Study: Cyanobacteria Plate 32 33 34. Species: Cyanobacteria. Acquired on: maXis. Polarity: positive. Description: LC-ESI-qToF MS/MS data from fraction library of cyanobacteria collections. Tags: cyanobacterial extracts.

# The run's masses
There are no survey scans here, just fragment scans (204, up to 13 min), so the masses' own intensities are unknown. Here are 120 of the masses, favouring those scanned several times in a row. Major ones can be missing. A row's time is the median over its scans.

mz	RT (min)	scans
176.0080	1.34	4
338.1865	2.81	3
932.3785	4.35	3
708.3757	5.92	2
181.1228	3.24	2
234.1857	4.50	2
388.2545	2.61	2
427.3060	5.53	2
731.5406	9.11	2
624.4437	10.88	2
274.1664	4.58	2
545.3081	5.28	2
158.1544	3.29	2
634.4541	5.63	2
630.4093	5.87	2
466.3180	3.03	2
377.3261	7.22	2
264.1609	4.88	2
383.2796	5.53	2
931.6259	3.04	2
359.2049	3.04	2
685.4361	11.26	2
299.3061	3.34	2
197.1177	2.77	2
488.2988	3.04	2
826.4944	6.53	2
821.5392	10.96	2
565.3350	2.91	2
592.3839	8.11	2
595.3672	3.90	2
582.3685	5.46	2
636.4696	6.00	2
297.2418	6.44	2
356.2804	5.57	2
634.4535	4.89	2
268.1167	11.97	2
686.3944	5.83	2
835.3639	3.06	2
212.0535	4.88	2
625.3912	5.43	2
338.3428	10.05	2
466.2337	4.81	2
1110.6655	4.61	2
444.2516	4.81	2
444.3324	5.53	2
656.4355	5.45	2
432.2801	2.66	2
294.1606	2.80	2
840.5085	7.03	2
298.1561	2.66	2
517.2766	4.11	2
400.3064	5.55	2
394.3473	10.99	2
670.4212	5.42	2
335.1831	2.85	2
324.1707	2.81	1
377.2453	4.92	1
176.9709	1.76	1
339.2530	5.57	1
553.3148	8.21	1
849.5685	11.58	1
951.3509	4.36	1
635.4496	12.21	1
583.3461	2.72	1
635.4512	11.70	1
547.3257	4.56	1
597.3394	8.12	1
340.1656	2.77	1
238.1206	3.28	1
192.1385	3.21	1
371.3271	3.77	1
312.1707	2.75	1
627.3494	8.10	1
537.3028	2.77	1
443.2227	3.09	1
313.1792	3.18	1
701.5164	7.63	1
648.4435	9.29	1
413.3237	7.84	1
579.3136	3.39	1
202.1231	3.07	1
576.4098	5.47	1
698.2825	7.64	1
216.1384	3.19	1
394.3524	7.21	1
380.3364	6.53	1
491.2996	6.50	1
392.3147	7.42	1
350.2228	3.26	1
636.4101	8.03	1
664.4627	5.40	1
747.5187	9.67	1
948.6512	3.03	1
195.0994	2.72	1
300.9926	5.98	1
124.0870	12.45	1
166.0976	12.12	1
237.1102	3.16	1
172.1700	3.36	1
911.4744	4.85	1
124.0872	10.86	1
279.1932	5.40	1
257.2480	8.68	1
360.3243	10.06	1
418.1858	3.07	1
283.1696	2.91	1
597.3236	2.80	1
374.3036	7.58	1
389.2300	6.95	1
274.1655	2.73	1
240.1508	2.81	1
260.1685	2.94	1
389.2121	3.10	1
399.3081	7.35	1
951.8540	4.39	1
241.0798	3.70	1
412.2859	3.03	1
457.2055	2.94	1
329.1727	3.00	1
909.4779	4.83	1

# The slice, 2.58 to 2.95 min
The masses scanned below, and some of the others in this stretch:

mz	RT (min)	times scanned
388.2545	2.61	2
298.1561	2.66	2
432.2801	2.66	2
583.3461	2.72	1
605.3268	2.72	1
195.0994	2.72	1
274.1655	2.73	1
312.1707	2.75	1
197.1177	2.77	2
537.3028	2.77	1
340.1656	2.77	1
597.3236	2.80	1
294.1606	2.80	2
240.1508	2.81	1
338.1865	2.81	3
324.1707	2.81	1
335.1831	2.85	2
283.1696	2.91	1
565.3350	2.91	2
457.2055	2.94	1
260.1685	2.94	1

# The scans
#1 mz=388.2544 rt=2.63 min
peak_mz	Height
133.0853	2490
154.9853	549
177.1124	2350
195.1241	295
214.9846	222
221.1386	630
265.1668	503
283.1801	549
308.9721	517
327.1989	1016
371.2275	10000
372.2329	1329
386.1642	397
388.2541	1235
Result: Likely Octaethylene glycol, OCCOCCOCCOCCOCCOCCOCCOCCO (C16H34O9, [M+NH4]+). Class: Organooxygen compounds.
Peak formulas, by exact mass: m/z 133.0853 C6H13O3+ | m/z 177.1124 C8H17O4+ | m/z 327.1989 C14H31O8+ | m/z 371.2275 C16H35O9+ | m/z 388.2541 C16H38NO9+ precursor
Possible structures for C16H34O9 [M+NH4]+ (probability): Octaethylene glycol, OCCOCCOCCOCCOCCOCCOCCOCCO 88% | not listed 12%

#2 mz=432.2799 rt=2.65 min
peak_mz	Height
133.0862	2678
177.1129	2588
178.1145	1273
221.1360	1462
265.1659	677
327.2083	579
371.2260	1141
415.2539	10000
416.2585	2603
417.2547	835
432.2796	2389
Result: Likely Nonaethylene glycol, OCCOCCOCCOCCOCCOCCOCCOCCOCCO (C18H38O10, [M+NH4]+). Class: Organooxygen compounds.
Peak formulas, by exact mass: m/z 133.0862 C6H13O3+ | m/z 177.1129 C8H17O4+ | m/z 371.2260 C16H35O9+ | m/z 415.2539 C18H39O10+ | m/z 432.2796 C18H42NO10+ precursor
Possible structures for C18H38O10 [M+NH4]+ (probability): Nonaethylene glycol, OCCOCCOCCOCCOCCOCCOCCOCCOCCO 86% | not listed 14%

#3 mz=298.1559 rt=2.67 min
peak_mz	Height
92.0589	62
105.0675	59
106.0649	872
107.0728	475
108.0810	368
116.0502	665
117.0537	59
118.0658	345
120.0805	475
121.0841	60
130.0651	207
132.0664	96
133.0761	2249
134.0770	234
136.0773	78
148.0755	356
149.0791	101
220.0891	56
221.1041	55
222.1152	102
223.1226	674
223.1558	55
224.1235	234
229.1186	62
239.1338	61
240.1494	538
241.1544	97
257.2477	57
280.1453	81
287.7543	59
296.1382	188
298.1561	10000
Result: Ion C17H20N3O2+, likely [M+H]+ of C17H19N3O2; structure open.
Peak formulas, by exact mass: m/z 106.0649 C7H8N+ | m/z 107.0728 C7H9N+• | m/z 108.0810 C7H10N+ | m/z 116.0502 C8H6N+ | m/z 118.0658 C8H8N+ | m/z 120.0805 C8H10N+ | m/z 130.0651 C9H8N+ | m/z 133.0761 C8H9N2+ | m/z 148.0755 C9H10NO+ | m/z 223.1226 C15H15N2+ | m/z 240.1494 C15H18N3+ | m/z 298.1561 C17H20N3O2+ precursor

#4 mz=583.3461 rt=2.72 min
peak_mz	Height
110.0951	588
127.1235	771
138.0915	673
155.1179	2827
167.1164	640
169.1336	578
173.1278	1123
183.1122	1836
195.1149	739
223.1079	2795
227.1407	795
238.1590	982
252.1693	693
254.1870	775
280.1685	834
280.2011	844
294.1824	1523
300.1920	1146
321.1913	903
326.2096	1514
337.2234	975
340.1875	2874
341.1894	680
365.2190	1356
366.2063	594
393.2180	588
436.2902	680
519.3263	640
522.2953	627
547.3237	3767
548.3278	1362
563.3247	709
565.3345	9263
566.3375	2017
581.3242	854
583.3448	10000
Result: Ion C27H47N6O8+, likely [M+H]+ of C27H46N6O8; structure open.
Peak formulas, by exact mass: m/z 127.1235 C7H15N2+ | m/z 138.0915 C8H12NO+ | m/z 155.1179 C8H15N2O+ | m/z 169.1336 C9H17N2O+ | m/z 173.1278 C8H17N2O2+ | m/z 183.1122 C9H15N2O2+ | m/z 223.1079 C11H15N2O3+ | m/z 238.1590 C17H20N+ | m/z 254.1870 C13H24N3O2+ | m/z 280.1685 C19H22NO+ | m/z 280.2011 C15H26N3O2+ | m/z 300.1920 C14H26N3O4+ | m/z 340.1875 C16H26N3O5+ | m/z 393.2180 C24H29N2O3+ | m/z 522.2953 C25H40N5O7+ | m/z 547.3237 C27H43N6O6+ | m/z 565.3345 C27H45N6O7+ | m/z 583.3448 C27H47N6O8+ precursor

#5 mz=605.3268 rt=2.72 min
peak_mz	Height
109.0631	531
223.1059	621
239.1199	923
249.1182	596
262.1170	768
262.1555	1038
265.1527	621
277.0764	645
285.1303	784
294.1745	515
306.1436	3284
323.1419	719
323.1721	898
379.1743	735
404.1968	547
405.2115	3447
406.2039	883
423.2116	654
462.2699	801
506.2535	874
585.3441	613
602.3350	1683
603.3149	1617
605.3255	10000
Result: Elutes with scan 4, and together they fit one molecule, C27H46N6O8, as [M+H]+ there and [M+Na]+ here. That would make the ion C27H46N6NaO8+.
Peak formulas, by exact mass: m/z 109.0631 C5H10NaO+ | m/z 223.1059 C9H16N2NaO3+ | m/z 294.1745 C19H22N2O+• | m/z 404.1968 C24H26N3O3+ | m/z 605.3255 C27H46N6NaO8+ precursor

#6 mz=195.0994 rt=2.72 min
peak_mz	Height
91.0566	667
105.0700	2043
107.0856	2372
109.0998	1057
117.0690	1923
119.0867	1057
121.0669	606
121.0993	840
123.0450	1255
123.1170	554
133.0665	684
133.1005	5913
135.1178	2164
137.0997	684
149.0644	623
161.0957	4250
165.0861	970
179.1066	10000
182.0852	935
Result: Best ion formula, uncertain: C9H16NaO3+. Another ion of the same compound would help confirm this. Some main peaks are unassigned, so the spectrum may be mixed.

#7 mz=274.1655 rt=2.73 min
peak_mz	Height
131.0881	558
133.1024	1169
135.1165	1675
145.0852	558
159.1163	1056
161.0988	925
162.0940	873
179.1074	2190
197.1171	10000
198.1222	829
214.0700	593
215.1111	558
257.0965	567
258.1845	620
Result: Best ion formula, uncertain: C13H24NO5+.
Peak formulas, by exact mass: m/z 135.1165 C10H15+ | m/z 145.0852 C7H13O3+ | m/z 159.1163 C12H15+ | m/z 179.1074 C11H15O2+ | m/z 197.1171 C11H17O3+

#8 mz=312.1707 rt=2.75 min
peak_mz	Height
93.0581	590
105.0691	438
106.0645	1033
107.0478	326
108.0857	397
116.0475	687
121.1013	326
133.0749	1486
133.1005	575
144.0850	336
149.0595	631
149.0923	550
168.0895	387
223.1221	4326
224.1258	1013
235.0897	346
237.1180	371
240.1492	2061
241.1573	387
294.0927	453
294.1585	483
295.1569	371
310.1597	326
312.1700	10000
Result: Composition C18H22N3O2+; not identified further.
Peak formulas, by exact mass: m/z 93.0581 C6H7N+• | m/z 105.0691 C8H9+ | m/z 106.0645 C7H8N+ | m/z 121.1013 C9H13+ | m/z 133.0749 C8H9N2+ | m/z 133.1005 C10H13+ | m/z 149.0595 C9H9O2+ | m/z 223.1221 C15H15N2+ | m/z 240.1492 C15H18N3+ | m/z 294.1585 C18H20N3O+ | m/z 312.1700 C18H22N3O2+ precursor

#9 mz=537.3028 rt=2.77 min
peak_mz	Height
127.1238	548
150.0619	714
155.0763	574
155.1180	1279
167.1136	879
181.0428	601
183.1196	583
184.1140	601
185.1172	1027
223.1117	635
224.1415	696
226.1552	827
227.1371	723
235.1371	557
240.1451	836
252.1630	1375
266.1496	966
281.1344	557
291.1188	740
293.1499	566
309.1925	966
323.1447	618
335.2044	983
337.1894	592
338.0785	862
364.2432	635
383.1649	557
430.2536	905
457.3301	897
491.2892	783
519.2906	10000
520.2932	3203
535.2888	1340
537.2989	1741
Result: Neutral losses: H2O to 519.2906. By mass alone: 127.1238 C7H15N2+.

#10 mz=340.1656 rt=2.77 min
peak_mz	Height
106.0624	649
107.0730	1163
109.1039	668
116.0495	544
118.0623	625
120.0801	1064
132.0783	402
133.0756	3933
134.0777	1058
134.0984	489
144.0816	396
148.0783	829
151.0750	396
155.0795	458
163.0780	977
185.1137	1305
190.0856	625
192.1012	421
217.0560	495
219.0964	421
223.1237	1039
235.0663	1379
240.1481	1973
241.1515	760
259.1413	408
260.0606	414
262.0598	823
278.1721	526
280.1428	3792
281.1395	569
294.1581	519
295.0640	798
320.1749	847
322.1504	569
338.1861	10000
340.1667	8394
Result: Best ion formula, uncertain: C19H22N3O3+.

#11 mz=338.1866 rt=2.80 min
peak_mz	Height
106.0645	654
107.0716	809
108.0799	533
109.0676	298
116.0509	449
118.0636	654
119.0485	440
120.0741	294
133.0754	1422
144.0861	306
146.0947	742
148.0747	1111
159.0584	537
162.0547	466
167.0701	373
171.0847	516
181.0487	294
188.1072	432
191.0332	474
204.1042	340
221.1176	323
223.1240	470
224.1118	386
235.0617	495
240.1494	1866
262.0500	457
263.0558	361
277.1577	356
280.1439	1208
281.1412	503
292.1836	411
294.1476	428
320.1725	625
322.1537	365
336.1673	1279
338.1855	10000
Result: Ion C20H24N3O2+, likely [M+H]+ of C20H23N3O2; structure open.

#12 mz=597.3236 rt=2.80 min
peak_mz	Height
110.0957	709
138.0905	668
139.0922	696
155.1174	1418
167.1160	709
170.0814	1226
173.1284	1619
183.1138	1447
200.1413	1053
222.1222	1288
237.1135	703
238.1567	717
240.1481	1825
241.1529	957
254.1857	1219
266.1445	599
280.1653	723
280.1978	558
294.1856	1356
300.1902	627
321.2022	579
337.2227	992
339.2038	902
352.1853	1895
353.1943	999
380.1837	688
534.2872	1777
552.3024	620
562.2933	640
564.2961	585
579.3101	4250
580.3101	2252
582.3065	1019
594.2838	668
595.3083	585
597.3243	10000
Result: Neutral losses: H2O to 579.3101, CH3NO to 552.3024. By mass alone: 110.0957 C7H12N+.

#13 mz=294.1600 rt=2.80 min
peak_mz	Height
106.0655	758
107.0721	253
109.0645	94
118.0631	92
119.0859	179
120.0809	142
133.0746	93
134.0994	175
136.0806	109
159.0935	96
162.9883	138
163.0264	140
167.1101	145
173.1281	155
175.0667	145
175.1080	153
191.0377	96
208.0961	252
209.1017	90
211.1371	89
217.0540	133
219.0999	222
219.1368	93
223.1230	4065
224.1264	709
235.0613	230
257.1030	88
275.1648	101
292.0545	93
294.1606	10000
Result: Ion C18H20N3O+, likely [M+H]+ of C18H19N3O; structure open.
Peak formulas, by exact mass: m/z 106.0655 C7H8N+ | m/z 119.0859 C9H11+ | m/z 223.1230 C15H15N2+ | m/z 294.1606 C18H20N3O+ precursor

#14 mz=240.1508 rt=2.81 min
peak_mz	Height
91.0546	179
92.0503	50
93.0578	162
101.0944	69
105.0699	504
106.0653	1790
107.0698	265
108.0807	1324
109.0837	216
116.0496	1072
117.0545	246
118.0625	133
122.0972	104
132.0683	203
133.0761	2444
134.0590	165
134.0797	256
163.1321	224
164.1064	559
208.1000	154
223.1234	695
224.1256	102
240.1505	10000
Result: Ditolylguanidine, C15H17N3, [M+H]+, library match (level 2). SMILES Cc1ccccc1N=C(N)Nc1ccccc1C. (Benzene and substituted derivatives).
Peak formulas, by exact mass: m/z 91.0546 C7H7+ | m/z 106.0653 C7H8N+ | m/z 108.0807 C7H10N+ | m/z 116.0496 C8H6N+ | m/z 133.0761 C8H9N2+ | m/z 223.1234 C15H15N2+ | m/z 240.1505 C15H18N3+ precursor

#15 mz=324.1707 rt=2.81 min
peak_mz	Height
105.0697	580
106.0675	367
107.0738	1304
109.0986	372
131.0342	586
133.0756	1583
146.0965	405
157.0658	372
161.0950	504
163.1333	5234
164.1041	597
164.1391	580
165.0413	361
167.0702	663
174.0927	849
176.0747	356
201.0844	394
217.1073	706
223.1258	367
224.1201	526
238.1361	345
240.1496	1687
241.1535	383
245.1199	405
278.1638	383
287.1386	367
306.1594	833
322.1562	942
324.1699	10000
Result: Neutral losses: H2O to 306.1594. By mass alone: 163.1333 C8H19O3+, 146.0965 C10H12N+, 133.0756 C8H9N2+, 105.0697 C8H9+.

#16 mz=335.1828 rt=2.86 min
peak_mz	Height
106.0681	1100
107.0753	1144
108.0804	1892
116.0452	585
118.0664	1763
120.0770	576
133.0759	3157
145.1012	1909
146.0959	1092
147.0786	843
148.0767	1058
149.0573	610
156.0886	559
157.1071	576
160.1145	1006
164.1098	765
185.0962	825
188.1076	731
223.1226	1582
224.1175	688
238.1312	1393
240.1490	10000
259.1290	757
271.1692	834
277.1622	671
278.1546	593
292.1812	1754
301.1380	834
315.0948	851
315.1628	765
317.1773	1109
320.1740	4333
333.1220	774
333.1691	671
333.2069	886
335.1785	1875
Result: By mass alone: 146.0959 C10H12N+, 145.1012 C11H13+, 133.0759 C8H9N2+, 108.0804 C7H10N+.

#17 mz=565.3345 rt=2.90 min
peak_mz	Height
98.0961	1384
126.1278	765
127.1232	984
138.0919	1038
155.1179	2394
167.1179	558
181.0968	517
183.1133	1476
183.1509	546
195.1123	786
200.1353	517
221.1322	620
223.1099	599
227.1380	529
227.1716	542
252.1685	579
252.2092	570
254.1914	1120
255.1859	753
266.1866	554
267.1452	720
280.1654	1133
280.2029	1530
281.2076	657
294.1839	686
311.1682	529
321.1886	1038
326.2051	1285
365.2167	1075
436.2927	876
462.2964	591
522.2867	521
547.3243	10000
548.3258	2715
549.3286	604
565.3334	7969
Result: Best ion formula, uncertain: C27H45N6O7+.
Peak formulas, by exact mass: m/z 98.0961 C6H12N+ | m/z 126.1278 C8H16N+ | m/z 127.1232 C7H15N2+ | m/z 138.0919 C8H12NO+ | m/z 155.1179 C8H15N2O+ | m/z 167.1179 C9H15N2O+ | m/z 181.0968 C9H13N2O2+ | m/z 183.1133 C9H15N2O2+ | m/z 195.1123 C10H15N2O2+ | m/z 221.1322 C17H17+ | m/z 227.1380 C11H19N2O3+ | m/z 254.1914 C18H24N+ | m/z 255.1859 C17H23N2+ | m/z 266.1866 C14H24N3O2+ | m/z 280.1654 C14H22N3O3+ | m/z 280.2029 C15H26N3O2+ | m/z 294.1839 C20H24NO+ | m/z 311.1682 C9H23N6O6+ | m/z 365.2167 C18H29N4O4+ | m/z 436.2927 C22H38N5O4+ | m/z 462.2964 C25H40N3O5+ | m/z 547.3243 C27H43N6O6+ | m/z 565.3334 C27H45N6O7+ precursor

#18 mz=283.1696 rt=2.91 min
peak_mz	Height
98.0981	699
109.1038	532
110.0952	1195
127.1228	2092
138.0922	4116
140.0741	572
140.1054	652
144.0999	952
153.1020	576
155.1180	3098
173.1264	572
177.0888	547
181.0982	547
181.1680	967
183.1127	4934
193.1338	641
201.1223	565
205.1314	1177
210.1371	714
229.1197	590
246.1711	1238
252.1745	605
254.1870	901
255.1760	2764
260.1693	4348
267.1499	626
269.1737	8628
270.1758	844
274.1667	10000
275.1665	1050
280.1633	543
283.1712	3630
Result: By mass alone: 127.1228 C7H15N2+.

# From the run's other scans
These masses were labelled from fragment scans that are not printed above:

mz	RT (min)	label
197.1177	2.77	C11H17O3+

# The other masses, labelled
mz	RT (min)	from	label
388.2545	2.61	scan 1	likely Octaethylene glycol, C16H34O9 [M+NH4]+, usually a lab contaminant
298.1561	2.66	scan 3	probably C17H19N3O2 [M+H]+
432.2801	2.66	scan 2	likely Nonaethylene glycol, C18H38O10 [M+NH4]+, usually a lab contaminant
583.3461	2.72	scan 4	probably C27H46N6O8 [M+H]+
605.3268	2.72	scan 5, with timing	probably [M+Na]+ of the molecule that gives 583.3461 (C27H46N6O8)
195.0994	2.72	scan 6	tentatively C9H16NaO3+ (the spectrum may be mixed)
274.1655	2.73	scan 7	tentatively C13H24NO5+
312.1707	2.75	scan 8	C18H22N3O2+
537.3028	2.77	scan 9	unassigned
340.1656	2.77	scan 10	tentatively C19H22N3O3+
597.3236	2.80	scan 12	unassigned
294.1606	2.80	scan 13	probably C18H19N3O [M+H]+
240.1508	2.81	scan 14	putatively Ditolylguanidine, C15H17N3 [M+H]+, usually a lab contaminant
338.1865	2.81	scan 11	probably C20H23N3O2 [M+H]+
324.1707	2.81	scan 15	unassigned
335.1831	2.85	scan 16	unassigned
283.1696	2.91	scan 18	unassigned
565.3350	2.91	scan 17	tentatively C27H45N6O7+
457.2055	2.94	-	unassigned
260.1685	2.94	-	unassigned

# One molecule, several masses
- At 2.72 min, 2 masses probably come from one molecule, C27H46N6O8: 583.3461 [M+H]+ and 605.3268 [M+Na]+.